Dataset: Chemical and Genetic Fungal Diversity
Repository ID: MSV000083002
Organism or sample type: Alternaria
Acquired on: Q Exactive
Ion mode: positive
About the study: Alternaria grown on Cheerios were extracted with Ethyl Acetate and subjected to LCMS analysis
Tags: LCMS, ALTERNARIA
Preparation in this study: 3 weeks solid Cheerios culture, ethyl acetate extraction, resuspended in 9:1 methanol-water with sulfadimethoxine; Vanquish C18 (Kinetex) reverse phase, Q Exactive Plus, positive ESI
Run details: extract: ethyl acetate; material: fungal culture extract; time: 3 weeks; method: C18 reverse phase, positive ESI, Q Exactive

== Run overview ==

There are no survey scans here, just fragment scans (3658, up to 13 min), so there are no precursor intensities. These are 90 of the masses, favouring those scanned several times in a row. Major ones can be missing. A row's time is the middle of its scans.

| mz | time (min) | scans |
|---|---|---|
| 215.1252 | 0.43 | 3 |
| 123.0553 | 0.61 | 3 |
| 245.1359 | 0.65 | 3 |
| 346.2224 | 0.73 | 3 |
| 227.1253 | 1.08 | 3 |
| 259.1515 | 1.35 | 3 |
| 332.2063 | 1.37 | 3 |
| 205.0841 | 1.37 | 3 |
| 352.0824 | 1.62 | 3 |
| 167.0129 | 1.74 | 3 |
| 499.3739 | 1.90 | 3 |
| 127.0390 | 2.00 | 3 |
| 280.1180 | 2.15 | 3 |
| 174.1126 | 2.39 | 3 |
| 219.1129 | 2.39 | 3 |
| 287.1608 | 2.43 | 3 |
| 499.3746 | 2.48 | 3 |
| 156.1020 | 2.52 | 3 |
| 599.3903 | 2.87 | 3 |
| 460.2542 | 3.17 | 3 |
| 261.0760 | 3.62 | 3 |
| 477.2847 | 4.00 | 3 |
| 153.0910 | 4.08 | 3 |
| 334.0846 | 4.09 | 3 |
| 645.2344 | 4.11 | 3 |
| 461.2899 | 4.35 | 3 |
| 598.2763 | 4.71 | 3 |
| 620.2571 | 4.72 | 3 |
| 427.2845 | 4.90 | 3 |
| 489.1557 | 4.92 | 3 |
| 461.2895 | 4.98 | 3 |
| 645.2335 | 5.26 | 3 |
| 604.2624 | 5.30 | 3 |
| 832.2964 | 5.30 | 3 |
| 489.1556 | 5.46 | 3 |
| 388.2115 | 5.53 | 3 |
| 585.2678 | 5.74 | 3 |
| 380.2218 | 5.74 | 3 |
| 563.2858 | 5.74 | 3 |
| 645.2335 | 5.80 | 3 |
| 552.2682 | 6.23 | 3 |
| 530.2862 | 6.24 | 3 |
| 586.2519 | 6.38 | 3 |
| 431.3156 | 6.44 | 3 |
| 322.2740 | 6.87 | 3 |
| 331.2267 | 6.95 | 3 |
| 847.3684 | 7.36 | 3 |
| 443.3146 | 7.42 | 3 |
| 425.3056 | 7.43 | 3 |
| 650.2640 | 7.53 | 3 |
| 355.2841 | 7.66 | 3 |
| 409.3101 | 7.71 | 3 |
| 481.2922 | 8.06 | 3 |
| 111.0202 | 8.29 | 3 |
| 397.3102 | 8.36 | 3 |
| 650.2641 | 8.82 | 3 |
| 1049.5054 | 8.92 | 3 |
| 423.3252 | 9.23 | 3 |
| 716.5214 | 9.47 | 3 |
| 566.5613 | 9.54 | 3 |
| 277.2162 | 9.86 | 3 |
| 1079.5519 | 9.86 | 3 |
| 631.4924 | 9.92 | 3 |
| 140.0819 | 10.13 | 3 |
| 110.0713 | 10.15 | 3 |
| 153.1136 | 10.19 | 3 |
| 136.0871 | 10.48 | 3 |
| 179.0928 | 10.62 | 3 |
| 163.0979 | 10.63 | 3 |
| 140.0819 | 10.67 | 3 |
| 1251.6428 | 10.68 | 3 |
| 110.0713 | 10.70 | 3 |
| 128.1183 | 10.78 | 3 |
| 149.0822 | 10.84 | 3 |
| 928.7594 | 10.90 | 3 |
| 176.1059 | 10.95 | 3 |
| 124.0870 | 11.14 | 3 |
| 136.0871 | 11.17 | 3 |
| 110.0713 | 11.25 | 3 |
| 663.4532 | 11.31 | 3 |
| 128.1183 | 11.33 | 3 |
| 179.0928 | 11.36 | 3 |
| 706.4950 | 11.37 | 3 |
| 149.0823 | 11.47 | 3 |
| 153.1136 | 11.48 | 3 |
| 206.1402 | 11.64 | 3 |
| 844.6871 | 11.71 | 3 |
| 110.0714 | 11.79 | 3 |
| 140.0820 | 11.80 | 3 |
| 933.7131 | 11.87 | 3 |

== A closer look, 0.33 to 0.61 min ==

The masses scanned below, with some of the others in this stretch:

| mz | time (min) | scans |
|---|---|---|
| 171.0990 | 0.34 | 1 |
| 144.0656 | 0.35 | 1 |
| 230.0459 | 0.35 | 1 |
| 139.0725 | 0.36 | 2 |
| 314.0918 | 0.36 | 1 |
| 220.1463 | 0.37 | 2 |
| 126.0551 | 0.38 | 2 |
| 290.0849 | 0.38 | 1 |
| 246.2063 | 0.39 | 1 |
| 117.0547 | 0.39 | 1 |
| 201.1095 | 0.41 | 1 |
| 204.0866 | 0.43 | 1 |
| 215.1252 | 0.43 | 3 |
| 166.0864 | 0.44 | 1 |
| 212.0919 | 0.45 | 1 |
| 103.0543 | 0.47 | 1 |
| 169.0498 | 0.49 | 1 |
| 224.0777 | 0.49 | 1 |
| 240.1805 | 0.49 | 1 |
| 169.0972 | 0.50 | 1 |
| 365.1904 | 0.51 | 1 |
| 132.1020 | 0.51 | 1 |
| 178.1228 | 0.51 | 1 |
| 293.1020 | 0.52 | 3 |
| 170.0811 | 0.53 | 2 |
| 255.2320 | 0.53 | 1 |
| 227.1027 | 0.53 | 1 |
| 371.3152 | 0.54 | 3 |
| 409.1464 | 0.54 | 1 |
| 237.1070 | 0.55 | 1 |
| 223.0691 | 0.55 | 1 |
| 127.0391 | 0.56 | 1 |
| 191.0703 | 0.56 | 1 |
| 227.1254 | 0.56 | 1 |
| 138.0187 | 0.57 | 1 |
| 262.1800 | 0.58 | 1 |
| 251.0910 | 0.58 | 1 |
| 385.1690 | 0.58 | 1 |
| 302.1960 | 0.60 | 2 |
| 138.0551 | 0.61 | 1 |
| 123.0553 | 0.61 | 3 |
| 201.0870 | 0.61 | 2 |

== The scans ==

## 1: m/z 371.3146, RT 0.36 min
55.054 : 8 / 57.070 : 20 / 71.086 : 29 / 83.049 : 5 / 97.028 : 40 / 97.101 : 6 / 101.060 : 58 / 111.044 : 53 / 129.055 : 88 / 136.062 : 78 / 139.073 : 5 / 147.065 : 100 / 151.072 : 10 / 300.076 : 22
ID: [M+H]+ of C22H42O4, probably Di(2-ethylhexyl) adipate, CCCCC(CC)COC(=O)CCCCC(=O)OCC(CC)CCCC. Likely class: Fatty Acyls.
Ranked candidates for C22H42O4 [M+H]+: Di(2-ethylhexyl) adipate, CCCCC(CC)COC(=O)CCCCC(=O)OCC(CC)CCCC, p=85%; none of these, p=15%
Assigned peaks: m/z 147.065 C6H11O4+; m/z 129.055 C6H9O3+; m/z 111.044 C6H7O2+; m/z 101.060 C5H9O2+; m/z 97.101 C7H13+; m/z 97.028 C5H5O2+; m/z 83.049 C5H7O+; m/z 71.086 C5H11+; m/z 57.070 C4H9+ from *CCCC; m/z 55.054 C4H7+

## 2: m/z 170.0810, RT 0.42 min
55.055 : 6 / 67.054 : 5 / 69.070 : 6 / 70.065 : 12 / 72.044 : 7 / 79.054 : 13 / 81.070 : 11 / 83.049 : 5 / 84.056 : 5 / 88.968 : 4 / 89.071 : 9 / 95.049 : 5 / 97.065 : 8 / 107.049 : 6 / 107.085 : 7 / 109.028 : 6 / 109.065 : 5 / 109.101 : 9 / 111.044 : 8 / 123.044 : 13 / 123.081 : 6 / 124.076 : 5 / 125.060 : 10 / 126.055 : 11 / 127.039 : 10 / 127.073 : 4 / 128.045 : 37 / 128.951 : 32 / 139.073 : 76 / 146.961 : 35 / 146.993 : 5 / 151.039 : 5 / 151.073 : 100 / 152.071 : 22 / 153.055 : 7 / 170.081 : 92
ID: Tentative composition C8H12NO3+.

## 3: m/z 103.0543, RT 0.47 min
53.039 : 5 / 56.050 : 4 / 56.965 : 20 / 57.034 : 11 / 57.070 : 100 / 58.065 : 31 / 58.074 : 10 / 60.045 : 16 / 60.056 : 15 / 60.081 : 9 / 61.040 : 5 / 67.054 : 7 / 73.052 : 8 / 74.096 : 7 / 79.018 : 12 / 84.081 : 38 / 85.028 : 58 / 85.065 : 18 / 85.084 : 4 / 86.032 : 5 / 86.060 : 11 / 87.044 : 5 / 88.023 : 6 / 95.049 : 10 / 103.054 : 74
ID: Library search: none. No formula scored well.

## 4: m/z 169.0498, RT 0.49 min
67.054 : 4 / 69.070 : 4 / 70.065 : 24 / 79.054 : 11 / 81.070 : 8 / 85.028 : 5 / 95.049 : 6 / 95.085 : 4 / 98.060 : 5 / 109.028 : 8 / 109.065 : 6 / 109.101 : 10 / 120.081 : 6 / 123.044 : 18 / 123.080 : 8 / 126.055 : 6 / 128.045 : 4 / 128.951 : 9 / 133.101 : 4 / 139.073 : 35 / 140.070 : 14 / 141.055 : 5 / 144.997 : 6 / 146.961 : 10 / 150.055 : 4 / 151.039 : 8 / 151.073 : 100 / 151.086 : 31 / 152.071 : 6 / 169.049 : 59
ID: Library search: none. No formula scored well. Precursor loses CH2O2 to 123.044. Low-mass fragments fit 123.044 C7H7O2+, 109.065 C7H9O+, 109.028 C6H5O2+, 95.049 C6H7O+, 81.070 C6H9+, 79.054 C6H7+.

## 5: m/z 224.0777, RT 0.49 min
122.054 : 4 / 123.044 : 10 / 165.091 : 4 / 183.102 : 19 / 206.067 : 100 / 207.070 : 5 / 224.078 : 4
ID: Ion C8H10N5O3+, likely [M+H]+ of C8H9N5O3; structure open.
Assigned peaks: m/z 224.078 precursor; m/z 206.067 C8H8N5O2+

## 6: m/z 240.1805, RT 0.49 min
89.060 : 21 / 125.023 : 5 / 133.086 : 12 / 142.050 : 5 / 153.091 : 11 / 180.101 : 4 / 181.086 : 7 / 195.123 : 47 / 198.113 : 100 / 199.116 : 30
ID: Tentative composition C10H26NO5+. A better scan would help confirm this. Some main peaks are unassigned, so the spectrum may be mixed.

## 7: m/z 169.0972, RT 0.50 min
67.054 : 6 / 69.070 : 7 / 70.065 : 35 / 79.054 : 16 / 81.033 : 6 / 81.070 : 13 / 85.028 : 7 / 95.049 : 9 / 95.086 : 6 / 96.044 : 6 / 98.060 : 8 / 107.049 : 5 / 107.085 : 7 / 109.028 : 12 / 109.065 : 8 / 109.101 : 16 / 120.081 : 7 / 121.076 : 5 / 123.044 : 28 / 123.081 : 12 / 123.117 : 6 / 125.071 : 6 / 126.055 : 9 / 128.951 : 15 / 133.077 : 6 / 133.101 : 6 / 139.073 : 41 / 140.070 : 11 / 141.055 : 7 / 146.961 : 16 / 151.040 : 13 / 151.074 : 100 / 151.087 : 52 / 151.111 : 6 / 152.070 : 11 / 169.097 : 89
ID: Tentative composition C8H13N2O2+.

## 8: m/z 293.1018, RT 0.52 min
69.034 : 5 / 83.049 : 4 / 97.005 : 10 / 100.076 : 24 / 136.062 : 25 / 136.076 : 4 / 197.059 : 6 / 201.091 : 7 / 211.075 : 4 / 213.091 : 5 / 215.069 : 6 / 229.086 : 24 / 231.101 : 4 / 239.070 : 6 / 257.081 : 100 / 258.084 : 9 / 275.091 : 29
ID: [M+H]+ of C15H16O6, probably Altenuene, COc1cc(O)c2c(c1)C1=CC(O)C(O)CC1(C)OC2=O.
Ranked candidates for C15H16O6 [M+H]+: Altenuene, COc1cc(O)c2c(c1)C1=CC(O)C(O)CC1(C)OC2=O, p=89%; none of these, p=11%
Assigned peaks: m/z 275.091 C15H15O5+; m/z 257.081 C15H13O4+; m/z 239.070 C15H11O3+; m/z 231.101 C14H15O3+; m/z 229.086 C14H13O3+; m/z 213.091 C14H13O2+; m/z 211.075 C14H11O2+; m/z 201.091 C13H13O2+; m/z 83.049 C5H7O+; m/z 69.034 C4H5O+

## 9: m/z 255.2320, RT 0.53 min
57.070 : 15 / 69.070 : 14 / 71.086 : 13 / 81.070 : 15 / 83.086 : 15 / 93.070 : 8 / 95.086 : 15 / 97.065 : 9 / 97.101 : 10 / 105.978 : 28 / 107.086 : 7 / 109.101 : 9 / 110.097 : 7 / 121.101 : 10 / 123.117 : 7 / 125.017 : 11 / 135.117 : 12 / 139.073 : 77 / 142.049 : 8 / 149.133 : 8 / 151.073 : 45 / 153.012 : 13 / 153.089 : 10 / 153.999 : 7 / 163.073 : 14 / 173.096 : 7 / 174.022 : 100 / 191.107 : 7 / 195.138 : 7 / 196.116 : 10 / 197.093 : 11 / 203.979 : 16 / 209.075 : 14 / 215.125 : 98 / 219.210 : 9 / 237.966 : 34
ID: Composition C16H31O2+; not identified further. A better scan would help confirm this. Some main peaks are unassigned, so the spectrum may be mixed.

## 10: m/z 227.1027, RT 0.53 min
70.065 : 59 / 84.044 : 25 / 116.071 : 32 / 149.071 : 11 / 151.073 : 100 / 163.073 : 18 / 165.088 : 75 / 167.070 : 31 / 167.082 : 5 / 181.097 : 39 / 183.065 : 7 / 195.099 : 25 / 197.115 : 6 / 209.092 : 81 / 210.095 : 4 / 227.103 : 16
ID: Ion C10H15N2O4+, likely [M+H]+ of C10H14N2O4; structure open. Likely class: Carboxylic acids and derivatives.
Ranked candidates for C10H14N2O4 [M+H]+: PyroGlu-Pro, O=C1CCC(C(=O)N2CCCC2C(=O)O)N1, p=10%; Cyclo(Pro-Glu), O=C(O)CCC1NC(=O)C2CCCN2C1=O, p=4%; none of these, p=86%
Assigned peaks: m/z 227.103 precursor; m/z 209.092 C10H13N2O3+; m/z 183.065 C9H11O4+; m/z 181.097 C9H13N2O2+; m/z 167.082 C8H11N2O2+; m/z 167.070 C9H11O3+; m/z 149.071 C8H9N2O+; m/z 116.071 C5H10NO2+; m/z 84.044 C4H6NO+; m/z 70.065 C4H8N+

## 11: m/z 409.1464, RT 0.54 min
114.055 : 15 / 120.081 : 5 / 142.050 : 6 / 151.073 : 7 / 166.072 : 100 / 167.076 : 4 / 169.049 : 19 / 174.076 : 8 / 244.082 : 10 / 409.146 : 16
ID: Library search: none. Formula candidates: C16H21N6O7+, score 0.52. If right, neutral C16H20N6O7, [M+H]+. Under C16H21N6O7+: assigned ions: 244.082 C10H14NO6+, 174.076 C7H12NO4+, 169.049 C8H9O4+, 166.072 C6H8N5O+, 142.050 C6H8NO3+, 120.081 C8H10N+, 114.055 C5H8NO2+.

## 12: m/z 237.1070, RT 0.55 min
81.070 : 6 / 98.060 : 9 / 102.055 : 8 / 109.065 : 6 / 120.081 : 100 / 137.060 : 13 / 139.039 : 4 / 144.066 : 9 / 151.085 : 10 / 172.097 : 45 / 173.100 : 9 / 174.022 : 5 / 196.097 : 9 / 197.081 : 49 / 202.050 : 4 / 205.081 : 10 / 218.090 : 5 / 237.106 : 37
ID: Composition C7H14N6NaO2+; not identified further. This ion alone may not settle the call. Some main peaks are unassigned, so the spectrum may be mixed.

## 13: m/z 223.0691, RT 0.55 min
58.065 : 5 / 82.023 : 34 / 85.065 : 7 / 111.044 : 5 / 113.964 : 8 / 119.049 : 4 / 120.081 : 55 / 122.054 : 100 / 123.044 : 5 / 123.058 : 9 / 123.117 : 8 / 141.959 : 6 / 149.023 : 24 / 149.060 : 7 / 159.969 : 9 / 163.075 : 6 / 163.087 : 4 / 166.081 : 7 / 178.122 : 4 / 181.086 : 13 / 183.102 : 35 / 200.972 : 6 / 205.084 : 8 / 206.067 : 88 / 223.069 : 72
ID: Composition C8H12N2NaO4+; not identified further. This ion alone may not settle the call.

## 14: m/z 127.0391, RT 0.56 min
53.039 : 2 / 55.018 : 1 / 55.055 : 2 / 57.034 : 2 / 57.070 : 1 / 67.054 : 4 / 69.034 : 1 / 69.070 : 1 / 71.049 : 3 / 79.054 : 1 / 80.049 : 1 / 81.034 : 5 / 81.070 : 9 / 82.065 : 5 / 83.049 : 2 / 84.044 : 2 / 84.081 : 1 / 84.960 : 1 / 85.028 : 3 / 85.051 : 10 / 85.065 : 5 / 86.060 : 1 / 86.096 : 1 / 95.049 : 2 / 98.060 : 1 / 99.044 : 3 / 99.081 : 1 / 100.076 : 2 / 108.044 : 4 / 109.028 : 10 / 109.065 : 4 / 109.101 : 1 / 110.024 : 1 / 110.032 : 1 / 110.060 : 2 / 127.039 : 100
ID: Composition C6H7O3+; not identified further.

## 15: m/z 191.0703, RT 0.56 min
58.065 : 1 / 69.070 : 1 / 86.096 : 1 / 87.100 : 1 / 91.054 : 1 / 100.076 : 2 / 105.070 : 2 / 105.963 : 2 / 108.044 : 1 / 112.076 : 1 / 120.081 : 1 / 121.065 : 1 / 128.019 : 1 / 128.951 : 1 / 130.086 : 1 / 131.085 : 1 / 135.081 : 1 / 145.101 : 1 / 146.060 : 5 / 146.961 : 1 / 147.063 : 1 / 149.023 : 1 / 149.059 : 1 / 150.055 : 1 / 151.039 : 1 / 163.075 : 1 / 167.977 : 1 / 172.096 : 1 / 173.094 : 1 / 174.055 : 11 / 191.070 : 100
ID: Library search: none. No formula scored well. Precursor loses CO to 163.075, C3H6 to 149.023, C3H2O3 to 105.070. Low-mass fragments fit 135.081 C9H11O+, 131.085 C10H11+, 130.086 C6H12NO2+, 121.065 C8H9O+, 105.070 C8H9+, 100.076 C5H10NO+, 91.054 C7H7+, 86.096 C5H12N+, 58.065 C3H8N+.

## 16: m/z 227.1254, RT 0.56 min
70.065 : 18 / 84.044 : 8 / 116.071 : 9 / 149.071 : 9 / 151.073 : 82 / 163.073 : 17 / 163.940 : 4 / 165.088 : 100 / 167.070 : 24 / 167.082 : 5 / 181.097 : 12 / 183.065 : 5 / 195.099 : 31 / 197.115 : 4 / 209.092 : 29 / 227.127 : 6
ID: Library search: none. No formula scored well. Precursor loses CH4O to 195.099. Low-mass fragments fit 70.065 C4H8N+. Possible markers: 70.065 (proline immonium).

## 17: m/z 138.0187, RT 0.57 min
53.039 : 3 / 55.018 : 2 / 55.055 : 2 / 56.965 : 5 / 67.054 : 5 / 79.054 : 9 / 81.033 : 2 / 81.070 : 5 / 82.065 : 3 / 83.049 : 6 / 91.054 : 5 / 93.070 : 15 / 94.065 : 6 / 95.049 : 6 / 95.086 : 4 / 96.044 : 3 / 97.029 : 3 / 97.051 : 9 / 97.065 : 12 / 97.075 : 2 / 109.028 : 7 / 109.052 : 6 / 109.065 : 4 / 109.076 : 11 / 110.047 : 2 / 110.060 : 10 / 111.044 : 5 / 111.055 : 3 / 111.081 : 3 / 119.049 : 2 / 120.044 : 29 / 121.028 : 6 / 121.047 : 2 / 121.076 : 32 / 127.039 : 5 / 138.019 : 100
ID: Tentative composition C6H4NO3+. Possibly formed in the source.

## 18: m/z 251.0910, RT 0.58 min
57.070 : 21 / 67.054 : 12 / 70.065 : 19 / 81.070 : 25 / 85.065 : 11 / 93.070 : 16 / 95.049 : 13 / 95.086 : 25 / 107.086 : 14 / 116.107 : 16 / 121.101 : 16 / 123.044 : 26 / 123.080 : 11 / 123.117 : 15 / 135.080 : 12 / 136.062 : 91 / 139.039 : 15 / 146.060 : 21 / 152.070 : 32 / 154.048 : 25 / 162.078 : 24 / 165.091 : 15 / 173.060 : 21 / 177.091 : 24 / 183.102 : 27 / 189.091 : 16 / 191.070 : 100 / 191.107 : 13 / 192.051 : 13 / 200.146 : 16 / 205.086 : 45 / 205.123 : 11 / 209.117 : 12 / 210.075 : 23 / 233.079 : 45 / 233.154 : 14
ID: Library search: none. No formula scored well. Precursor loses H2O to 233.079, CH2O2 to 205.086, C2H4O2 to 191.070, C2H2O3 to 177.091. Low-mass fragments fit 146.060 C9H8NO+, 139.039 C7H7O3+, 135.080 C9H11O+, 123.117 C9H15+, 123.080 C8H11O+, 123.044 C7H7O2+, 121.101 C9H13+, 116.107 C6H14NO+, 107.086 C8H11+, 95.086 C7H11+, 95.049 C6H7O+, 93.070 C7H9+, 85.065 C5H9O+, 81.070 C6H9+, 70.065 C4H8N+, 67.054 C5H7+, 57.070 C4H9+. Possible markers: 70.065 (proline immonium).

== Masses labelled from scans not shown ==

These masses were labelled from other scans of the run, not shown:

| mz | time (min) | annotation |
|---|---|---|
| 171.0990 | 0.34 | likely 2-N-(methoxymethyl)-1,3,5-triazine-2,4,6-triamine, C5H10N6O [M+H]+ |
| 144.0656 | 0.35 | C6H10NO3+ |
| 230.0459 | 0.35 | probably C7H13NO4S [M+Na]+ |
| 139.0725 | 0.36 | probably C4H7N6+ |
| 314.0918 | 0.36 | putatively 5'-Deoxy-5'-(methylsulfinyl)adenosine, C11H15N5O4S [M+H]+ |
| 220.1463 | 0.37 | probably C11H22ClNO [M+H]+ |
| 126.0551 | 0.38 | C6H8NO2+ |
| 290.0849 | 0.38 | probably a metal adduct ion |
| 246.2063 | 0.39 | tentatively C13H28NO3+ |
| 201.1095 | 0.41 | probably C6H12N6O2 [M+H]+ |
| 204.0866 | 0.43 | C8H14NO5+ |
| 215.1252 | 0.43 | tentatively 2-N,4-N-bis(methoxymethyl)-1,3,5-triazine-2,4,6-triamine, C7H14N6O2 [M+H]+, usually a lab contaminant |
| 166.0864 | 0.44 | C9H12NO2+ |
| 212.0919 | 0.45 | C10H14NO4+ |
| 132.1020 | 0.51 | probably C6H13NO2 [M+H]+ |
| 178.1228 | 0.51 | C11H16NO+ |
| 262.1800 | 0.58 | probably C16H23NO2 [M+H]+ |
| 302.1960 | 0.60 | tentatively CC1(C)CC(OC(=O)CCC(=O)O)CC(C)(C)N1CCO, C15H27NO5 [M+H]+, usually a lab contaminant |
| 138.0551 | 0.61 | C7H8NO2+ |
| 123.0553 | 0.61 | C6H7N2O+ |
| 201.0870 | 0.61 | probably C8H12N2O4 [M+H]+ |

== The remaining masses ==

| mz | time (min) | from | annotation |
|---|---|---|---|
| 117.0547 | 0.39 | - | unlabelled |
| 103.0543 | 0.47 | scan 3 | unlabelled |
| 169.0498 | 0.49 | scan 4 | unlabelled |
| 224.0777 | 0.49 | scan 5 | probably C8H9N5O3 [M+H]+ |
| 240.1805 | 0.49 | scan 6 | tentatively C10H26NO5+ (the spectrum may be mixed) |
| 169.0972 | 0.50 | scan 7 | tentatively C8H13N2O2+ |
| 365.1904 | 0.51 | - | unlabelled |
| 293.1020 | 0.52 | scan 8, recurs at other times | likely Altenuene, C15H16O6 [M+H]+ (perhaps background, or a peak's tail) |
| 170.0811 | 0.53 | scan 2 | tentatively C8H12NO3+ |
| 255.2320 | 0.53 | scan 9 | probably C16H31O2+ (the spectrum may be mixed) |
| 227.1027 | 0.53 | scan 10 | probably C10H14N2O4 [M+H]+ |
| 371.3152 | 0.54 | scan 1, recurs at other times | likely Di(2-ethylhexyl) adipate, C22H42O4 [M+H]+, usually a lab contaminant (perhaps background, or a peak's tail) |
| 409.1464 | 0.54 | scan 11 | unlabelled |
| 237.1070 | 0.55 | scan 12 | probably C7H14N6NaO2+ (the spectrum may be mixed) |
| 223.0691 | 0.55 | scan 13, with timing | probably [M+Na]+ of the molecule that gives 201.0870 (C8H12N2O4) |
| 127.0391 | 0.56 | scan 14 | probably C6H7O3+ |
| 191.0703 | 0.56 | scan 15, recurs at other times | unlabelled (perhaps background, or a peak's tail) |
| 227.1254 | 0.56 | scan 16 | unlabelled |
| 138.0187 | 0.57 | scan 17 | tentatively C6H4NO3+ |
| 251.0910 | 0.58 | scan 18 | unlabelled |
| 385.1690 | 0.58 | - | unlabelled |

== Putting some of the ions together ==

- At 0.61 min, 2 masses probably come from one molecule, C8H12N2O4: 201.0870 [M+H]+ and 223.0691 [M+Na]+.